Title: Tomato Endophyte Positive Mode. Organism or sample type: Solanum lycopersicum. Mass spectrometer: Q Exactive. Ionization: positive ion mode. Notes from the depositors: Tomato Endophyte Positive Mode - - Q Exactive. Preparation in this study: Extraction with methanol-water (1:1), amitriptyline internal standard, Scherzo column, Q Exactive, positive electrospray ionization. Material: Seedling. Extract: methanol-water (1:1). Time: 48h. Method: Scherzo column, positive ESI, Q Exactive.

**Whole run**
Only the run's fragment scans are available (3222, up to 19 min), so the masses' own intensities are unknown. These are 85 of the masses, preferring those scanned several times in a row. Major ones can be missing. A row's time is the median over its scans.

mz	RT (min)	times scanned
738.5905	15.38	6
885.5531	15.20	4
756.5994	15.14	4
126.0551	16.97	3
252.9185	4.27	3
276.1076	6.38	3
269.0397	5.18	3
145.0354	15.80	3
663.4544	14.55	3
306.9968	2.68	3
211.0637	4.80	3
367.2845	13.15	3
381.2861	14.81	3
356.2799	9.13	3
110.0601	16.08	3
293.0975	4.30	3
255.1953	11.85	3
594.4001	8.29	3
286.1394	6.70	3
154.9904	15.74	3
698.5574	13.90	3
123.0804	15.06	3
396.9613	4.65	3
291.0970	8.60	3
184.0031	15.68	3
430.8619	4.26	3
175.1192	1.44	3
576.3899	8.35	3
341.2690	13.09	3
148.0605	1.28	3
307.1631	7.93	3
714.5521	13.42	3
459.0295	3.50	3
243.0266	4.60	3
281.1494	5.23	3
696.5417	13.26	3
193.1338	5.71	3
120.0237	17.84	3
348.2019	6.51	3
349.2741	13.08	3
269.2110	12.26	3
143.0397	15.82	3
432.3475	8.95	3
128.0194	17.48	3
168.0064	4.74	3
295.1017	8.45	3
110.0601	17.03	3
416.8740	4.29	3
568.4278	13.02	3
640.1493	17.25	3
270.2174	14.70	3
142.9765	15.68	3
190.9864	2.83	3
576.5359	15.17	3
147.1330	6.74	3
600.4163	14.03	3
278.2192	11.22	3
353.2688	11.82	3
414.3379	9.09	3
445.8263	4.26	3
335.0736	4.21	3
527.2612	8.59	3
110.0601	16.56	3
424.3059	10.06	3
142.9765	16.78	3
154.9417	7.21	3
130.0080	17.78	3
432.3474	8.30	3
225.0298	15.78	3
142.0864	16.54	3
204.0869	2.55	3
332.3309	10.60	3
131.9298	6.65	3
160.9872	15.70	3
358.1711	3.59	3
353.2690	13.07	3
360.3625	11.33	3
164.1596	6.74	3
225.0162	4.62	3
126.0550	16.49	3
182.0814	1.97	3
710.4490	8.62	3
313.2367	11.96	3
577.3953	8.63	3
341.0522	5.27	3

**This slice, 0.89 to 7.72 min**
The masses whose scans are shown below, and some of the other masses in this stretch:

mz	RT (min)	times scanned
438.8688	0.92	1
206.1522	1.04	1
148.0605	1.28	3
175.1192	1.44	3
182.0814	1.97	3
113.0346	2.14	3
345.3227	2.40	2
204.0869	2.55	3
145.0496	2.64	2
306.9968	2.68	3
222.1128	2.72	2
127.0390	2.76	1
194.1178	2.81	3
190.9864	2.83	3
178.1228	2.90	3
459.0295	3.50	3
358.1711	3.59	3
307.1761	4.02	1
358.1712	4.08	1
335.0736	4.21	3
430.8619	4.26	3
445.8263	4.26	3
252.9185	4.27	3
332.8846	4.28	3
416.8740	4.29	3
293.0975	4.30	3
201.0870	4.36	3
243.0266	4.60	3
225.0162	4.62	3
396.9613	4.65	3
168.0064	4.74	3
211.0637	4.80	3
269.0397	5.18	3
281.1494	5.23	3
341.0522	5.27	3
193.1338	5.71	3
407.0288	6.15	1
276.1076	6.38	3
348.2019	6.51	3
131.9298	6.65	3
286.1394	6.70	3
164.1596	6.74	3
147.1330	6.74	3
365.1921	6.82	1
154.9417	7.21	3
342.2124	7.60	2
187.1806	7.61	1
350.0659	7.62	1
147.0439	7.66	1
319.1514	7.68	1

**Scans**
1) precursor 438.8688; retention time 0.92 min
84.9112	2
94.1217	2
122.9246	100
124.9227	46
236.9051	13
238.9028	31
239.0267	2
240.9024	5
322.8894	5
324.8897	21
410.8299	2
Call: Reads as inorganic or metal-containing ion.

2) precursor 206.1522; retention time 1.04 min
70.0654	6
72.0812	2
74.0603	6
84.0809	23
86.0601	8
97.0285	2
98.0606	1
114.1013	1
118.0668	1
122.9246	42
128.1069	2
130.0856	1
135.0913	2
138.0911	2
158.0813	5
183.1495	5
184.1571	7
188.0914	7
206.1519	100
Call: Low-mass fragments fit 86.0601 C4H8NO+, 84.0809 C5H10N+, 74.0603 C3H8NO+, 70.0654 C4H8N+. No confident formula. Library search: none.

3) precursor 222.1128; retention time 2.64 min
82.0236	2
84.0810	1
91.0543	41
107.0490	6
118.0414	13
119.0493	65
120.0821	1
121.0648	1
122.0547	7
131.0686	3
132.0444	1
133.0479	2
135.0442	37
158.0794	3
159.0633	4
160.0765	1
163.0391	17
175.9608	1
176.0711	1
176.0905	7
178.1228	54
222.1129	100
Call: The ion is C12H16NO3+.
Annotated peaks: m/z 222.1129 C12H16NO3+ precursor; m/z 178.1228 C11H16NO+ (loss of CO2); m/z 163.0391 C9H7O3+ (loss of C3H9N); m/z 135.0442 C8H7O2+ (loss of C4H9NO); m/z 119.0493 C8H7O+ (loss of C4H9NO2); m/z 118.0414 C8H6O+•; m/z 107.0490 C7H7O+ (loss of C5H9NO2); m/z 91.0543 C7H7+ (loss of C5H9NO3)

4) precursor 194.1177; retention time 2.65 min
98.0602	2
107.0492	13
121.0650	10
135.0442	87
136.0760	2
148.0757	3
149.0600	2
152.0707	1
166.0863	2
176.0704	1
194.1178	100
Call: The ion is C11H16NO2+.
Annotated peaks: m/z 194.1178 C11H16NO2+ precursor; m/z 135.0442 C8H7O2+ (loss of C3H9N); m/z 121.0650 C8H9O+ (loss of C3H7NO); m/z 107.0492 C7H7O+ (loss of C4H9NO)

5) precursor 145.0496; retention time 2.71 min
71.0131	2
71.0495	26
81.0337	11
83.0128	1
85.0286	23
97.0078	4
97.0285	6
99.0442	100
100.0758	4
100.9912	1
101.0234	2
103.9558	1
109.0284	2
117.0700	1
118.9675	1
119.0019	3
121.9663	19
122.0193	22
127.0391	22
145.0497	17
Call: The ion is C6H9O4+.
Annotated peaks: m/z 145.0497 C6H9O4+ precursor; m/z 127.0391 C6H7O3+ (loss of H2O); m/z 99.0442 C5H7O2+ (loss of CH2O2); m/z 97.0285 C5H5O2+ (loss of CH4O2); m/z 85.0286 C4H5O2+ (loss of C2H4O2); m/z 81.0337 C5H5O+ (loss of CH2O2 + H2O); m/z 71.0495 C4H7O+ (loss of C2H2O3)

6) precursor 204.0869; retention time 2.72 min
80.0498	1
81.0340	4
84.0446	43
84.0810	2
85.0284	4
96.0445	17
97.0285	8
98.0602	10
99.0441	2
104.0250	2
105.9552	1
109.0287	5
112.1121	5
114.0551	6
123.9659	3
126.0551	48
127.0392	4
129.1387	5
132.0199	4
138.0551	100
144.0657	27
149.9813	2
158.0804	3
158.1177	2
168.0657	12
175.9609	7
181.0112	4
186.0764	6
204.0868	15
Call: Level 2: N-acetylglucosamine | C8H15NO6 | [M+H-H2O]+ | CC(=O)NC1C(O)OC(CO)C(O)C1O Ambiguous: N-Acetyl-D-Mannosamine (CC(O)=NC(C=O)C(O)C(O)C(O)CO) fits too. Class: Organic oxygen compounds / Organooxygen compounds.
Annotated peaks: m/z 204.0868 C8H14NO5+ precursor; m/z 186.0764 C8H12NO4+ (loss of H2O); m/z 168.0657 C8H10NO3+ (loss of 2 H2O); m/z 144.0657 C6H10NO3+ (loss of C2H4O2); m/z 138.0551 C7H8NO2+; m/z 127.0392 C6H7O3+ (loss of C2H7NO2); m/z 126.0551 C6H8NO2+ (loss of C2H6O3); m/z 114.0551 C5H8NO2+ (loss of C3H6O3); m/z 109.0287 C6H5O2+; m/z 99.0441 C5H7O2+ (loss of C3H7NO3); m/z 98.0602 C5H8NO+ (loss of C3H6O4); m/z 97.0285 C5H5O2+ (loss of C3H9NO3); m/z 96.0445 C5H6NO+ (loss of C3H8O4); m/z 84.0446 C4H6NO+ (loss of C4H8O4); m/z 81.0340 C5H5O+ (loss of C3H9NO4); m/z 80.0498 C5H6N+ (loss of C3H8O5)

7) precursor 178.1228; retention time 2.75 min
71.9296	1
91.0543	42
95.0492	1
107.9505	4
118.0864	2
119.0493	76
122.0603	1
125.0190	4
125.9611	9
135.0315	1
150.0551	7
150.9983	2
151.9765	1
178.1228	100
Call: The ion is C11H16NO+.
Structure candidates for C11H16NO [M]+, most likely first: [(E)-2-(4-hydroxyphenyl)ethenyl]-trimethylazanium, C[N+](C)(C)C=Cc1ccc(O)cc1 (0.12); trimethyl(phenacyl)azanium, C[N+](C)(C)CC(=O)c1ccccc1 (0.10); trimethyl-(4-methylbenzoyl)azanium, Cc1ccc(C(=O)[N+](C)(C)C)cc1 (0.06); (2-formylphenyl)methyl-trimethylazanium, C[N+](C)(C)Cc1ccccc1C=O (0.05); none of these (0.67)
Annotated peaks: m/z 178.1228 C11H16NO+ precursor; m/z 119.0493 C8H7O+ (loss of C3H9N); m/z 91.0543 C7H7+ (loss of C4H9NO)

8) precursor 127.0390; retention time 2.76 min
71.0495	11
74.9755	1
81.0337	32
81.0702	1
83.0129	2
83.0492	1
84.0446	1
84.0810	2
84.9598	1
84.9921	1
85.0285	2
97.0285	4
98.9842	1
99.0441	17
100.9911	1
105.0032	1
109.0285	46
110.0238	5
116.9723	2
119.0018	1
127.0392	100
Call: Level 3: related to the [M+H]+ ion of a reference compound, Cc1cc(O)c(C)o1, with +O -H2 (+13.9793 Da). (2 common, 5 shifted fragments) Likely C6H6O3, observed as [M+H]+. The formula is firmer than the structure.
Annotated peaks: m/z 127.0392 C6H7O3+ precursor; m/z 109.0285 C6H5O2+ (loss of H2O); m/z 99.0441 C5H7O2+ (loss of CO); m/z 85.0285 C4H5O2+ (loss of C2H2O); m/z 84.9921 C3HO3+ (loss of C3H6); m/z 83.0129 C4H3O2+ (loss of C2H4O); m/z 81.0337 C5H5O+ (loss of CH2O2); m/z 71.0495 C4H7O+ (loss of C2O2)

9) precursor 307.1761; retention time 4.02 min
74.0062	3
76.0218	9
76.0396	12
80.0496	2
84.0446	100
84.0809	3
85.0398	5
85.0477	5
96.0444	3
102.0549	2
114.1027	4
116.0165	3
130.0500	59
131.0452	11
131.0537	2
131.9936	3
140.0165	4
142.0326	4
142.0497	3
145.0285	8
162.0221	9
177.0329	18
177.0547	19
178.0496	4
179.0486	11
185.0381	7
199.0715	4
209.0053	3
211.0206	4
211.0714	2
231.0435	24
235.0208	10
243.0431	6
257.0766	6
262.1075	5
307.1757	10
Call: Candidate ion formulas, none certain: C15H23N4O3+, score 0.69. The first would be C15H22N4O3 as [M+H]+. Assuming C15H23N4O3+: assigned product ions: 178.0496 C9H8NO3+, 177.0547 C10H9O3+, 145.0285 C9H5O2+, 131.0452 C4H7N2O3+, 130.0500 C5H8NO3+, 114.1027 C5H12N3+, 85.0398 C3H5N2O+, 84.0446 C4H6NO+, 76.0396 C2H6NO2+. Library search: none.

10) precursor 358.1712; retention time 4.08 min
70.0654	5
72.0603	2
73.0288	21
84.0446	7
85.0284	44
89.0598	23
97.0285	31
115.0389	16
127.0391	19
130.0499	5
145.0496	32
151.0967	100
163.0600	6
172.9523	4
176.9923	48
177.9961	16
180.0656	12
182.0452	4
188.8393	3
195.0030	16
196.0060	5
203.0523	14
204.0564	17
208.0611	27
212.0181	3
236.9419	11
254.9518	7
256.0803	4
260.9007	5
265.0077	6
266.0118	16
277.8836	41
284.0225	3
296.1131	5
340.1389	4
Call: Likely formula C13H24O10 ([M+NH4]+, ion C13H28NO10+). Likely class: Organooxygen compounds. This scan alone may not settle the call.
Structure candidates for C13H24O10 [M+NH4]+, most likely first: Gaultherioside, CCOC1OC(COC2OCC(O)C(O)C2O)C(O)C(O)C1O (0.45); CCOC1OCC(O)C(O)C1OC1OC(CO)C(O)C(O)C1O (0.03); none of these (0.52)
Annotated peaks: m/z 180.0656 C9H10NO3+; m/z 163.0600 C6H11O5+ (loss of C7H17NO5); m/z 151.0967 C6H15O4+; m/z 145.0496 C6H9O4+; m/z 127.0391 C6H7O3+; m/z 115.0389 C5H7O3+; m/z 97.0285 C5H5O2+; m/z 89.0598 C4H9O2+; m/z 85.0284 C4H5O2+; m/z 73.0288 C3H5O2+

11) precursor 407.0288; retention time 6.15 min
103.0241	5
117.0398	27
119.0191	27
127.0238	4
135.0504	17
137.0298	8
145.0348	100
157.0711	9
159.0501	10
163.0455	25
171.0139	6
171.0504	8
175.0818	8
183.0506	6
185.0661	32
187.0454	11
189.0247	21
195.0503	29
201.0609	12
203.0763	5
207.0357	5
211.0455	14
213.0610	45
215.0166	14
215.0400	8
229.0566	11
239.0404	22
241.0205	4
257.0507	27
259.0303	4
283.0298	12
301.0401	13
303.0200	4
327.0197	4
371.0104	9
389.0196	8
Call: Candidate ion formulas, none certain: C18H10F3N2O4S+, score 0.50. The first would be C18H9F3N2O4S as [M+H]+. Assuming C18H10F3N2O4S+: fragments: 389.0196 C18H8F3N2O3S+, 229.0566 C13H7F2N2+. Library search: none.

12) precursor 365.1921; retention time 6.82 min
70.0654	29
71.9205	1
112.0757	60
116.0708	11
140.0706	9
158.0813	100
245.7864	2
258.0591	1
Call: Tentative composition C15H29N2O8+. Likely class: Carboxylic acids and derivatives.
Annotated peaks: m/z 158.0813 C7H12NO3+; m/z 140.0706 C7H10NO2+; m/z 116.0708 C5H10NO2+; m/z 112.0757 C6H10NO+; m/z 70.0654 C4H8N+

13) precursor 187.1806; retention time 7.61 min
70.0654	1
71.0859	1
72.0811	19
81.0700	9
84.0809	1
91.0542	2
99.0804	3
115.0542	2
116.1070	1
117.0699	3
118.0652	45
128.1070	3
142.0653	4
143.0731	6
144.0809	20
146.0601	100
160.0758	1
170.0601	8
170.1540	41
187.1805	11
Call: Likely formula C10H22N2O ([M+H]+, ion C10H23N2O+). Some main peaks are unassigned, so the spectrum may be mixed.

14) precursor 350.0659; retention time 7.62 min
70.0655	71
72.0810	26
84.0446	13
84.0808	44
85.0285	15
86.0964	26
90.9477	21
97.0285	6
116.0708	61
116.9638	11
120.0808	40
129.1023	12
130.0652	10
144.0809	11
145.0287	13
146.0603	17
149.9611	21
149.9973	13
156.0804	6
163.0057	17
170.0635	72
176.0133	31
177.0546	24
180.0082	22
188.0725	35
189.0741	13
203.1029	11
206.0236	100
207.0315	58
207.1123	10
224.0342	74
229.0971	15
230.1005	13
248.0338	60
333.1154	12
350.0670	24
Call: Reads as iron adduct ion (FeC12H22O8+). This scan alone may not settle the call.

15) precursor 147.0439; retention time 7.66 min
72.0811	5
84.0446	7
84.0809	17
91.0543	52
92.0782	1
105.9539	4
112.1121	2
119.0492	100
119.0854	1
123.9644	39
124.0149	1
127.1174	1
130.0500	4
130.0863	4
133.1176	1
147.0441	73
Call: Neutral losses: CO to 119.0492. Low-mass fragments fit 91.0543 C7H7+, 84.0809 C5H10N+, 84.0446 C4H6NO+, 72.0811 C4H10N+. No confident formula. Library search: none.

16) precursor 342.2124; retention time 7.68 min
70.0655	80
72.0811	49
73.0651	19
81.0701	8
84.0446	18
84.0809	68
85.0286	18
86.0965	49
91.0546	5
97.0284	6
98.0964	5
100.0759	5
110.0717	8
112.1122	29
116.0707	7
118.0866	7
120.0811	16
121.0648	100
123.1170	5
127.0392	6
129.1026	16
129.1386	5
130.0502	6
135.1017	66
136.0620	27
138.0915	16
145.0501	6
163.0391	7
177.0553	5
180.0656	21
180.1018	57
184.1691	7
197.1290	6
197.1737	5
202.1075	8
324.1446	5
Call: Tentative composition C14H32NO8+. The call may need more than this one scan.
Annotated peaks: m/z 184.1691 C11H22NO+; m/z 180.1018 C10H14NO2+; m/z 180.0656 C9H10NO3+; m/z 177.0553 C10H9O3+; m/z 163.0391 C9H7O3+; m/z 145.0501 C6H9O4+; m/z 135.1017 C6H15O3+; m/z 127.0392 C6H7O3+; m/z 123.1170 C9H15+; m/z 121.0648 C8H9O+; m/z 97.0284 C5H5O2+; m/z 91.0546 C7H7+; m/z 85.0286 C4H5O2+; m/z 81.0701 C6H9+; m/z 73.0651 C4H9O+

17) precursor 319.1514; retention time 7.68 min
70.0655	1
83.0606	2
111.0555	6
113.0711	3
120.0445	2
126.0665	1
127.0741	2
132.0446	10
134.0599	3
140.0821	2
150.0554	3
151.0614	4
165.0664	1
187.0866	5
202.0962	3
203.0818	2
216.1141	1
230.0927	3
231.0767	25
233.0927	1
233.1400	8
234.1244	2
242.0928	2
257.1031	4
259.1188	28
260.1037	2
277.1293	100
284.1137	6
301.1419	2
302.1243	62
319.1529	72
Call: Neutral losses: NH3 to 302.1243. Candidate ion formulas, none certain: C14H19N6O3+, score 0.70; C13H23N2O7+, score 0.29. The first would be C14H18N6O3 as [M+H]+. Assuming C14H19N6O3+: fragments: 302.1243 C14H16N5O3+, 284.1137 C14H14N5O2+, 277.1293 C13H17N4O3+, 259.1188 C13H15N4O2+, 233.1400 C12H17N4O+, 231.0767 C12H11N2O3+, 187.0866 C11H11N2O+, 151.0614 C6H7N4O+, 132.0446 C8H6NO+, 111.0555 C5H7N2O+. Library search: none.

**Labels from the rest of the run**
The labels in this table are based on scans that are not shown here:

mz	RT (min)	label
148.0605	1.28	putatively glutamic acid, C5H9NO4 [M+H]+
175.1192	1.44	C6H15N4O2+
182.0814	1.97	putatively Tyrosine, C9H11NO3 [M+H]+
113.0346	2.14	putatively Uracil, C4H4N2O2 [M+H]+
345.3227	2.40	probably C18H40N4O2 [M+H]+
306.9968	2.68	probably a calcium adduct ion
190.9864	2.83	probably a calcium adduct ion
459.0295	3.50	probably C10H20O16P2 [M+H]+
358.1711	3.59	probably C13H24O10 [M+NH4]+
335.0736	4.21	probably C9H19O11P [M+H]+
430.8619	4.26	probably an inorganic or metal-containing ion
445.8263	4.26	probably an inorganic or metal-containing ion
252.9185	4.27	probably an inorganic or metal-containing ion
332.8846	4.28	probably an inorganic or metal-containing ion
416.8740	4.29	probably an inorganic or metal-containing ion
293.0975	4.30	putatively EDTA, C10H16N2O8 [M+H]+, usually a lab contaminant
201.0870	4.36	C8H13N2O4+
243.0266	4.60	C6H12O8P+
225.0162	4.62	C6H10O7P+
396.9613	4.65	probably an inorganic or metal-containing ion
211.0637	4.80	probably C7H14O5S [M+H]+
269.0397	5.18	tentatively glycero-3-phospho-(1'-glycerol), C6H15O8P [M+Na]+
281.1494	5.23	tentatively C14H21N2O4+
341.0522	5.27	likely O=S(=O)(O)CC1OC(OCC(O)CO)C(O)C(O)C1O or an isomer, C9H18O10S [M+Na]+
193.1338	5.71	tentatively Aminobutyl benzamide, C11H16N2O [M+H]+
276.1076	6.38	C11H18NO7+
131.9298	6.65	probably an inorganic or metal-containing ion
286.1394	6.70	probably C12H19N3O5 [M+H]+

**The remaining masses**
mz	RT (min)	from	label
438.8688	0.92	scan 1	probably an inorganic or metal-containing ion
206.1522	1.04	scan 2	unknown
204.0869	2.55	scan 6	putatively N-acetylglucosamine or an isomer, C8H15NO6 [M+H-H2O]+
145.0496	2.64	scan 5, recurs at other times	C6H9O4+ (perhaps background, or a peak's tail)
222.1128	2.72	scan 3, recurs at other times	C12H16NO3+ (perhaps background, or a peak's tail)
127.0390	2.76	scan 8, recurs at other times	probably C6H6O3 [M+H]+ (perhaps background, or a peak's tail)
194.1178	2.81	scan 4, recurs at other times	C11H16NO2+ (perhaps background, or a peak's tail)
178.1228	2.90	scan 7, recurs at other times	C11H16NO+ (perhaps background, or a peak's tail)
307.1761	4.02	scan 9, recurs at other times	unknown (perhaps background, or a peak's tail)
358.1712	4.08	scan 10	probably C13H24O10 [M+NH4]+
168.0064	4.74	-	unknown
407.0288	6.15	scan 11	unknown
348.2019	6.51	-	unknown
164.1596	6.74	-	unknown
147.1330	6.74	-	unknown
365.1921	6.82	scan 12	tentatively C15H29N2O8+
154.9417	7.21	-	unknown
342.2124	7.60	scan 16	tentatively C14H32NO8+
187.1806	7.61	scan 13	probably C10H22N2O [M+H]+ (the spectrum may be mixed)
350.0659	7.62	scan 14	probably an iron adduct ion
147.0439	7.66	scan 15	unknown
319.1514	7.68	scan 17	unknown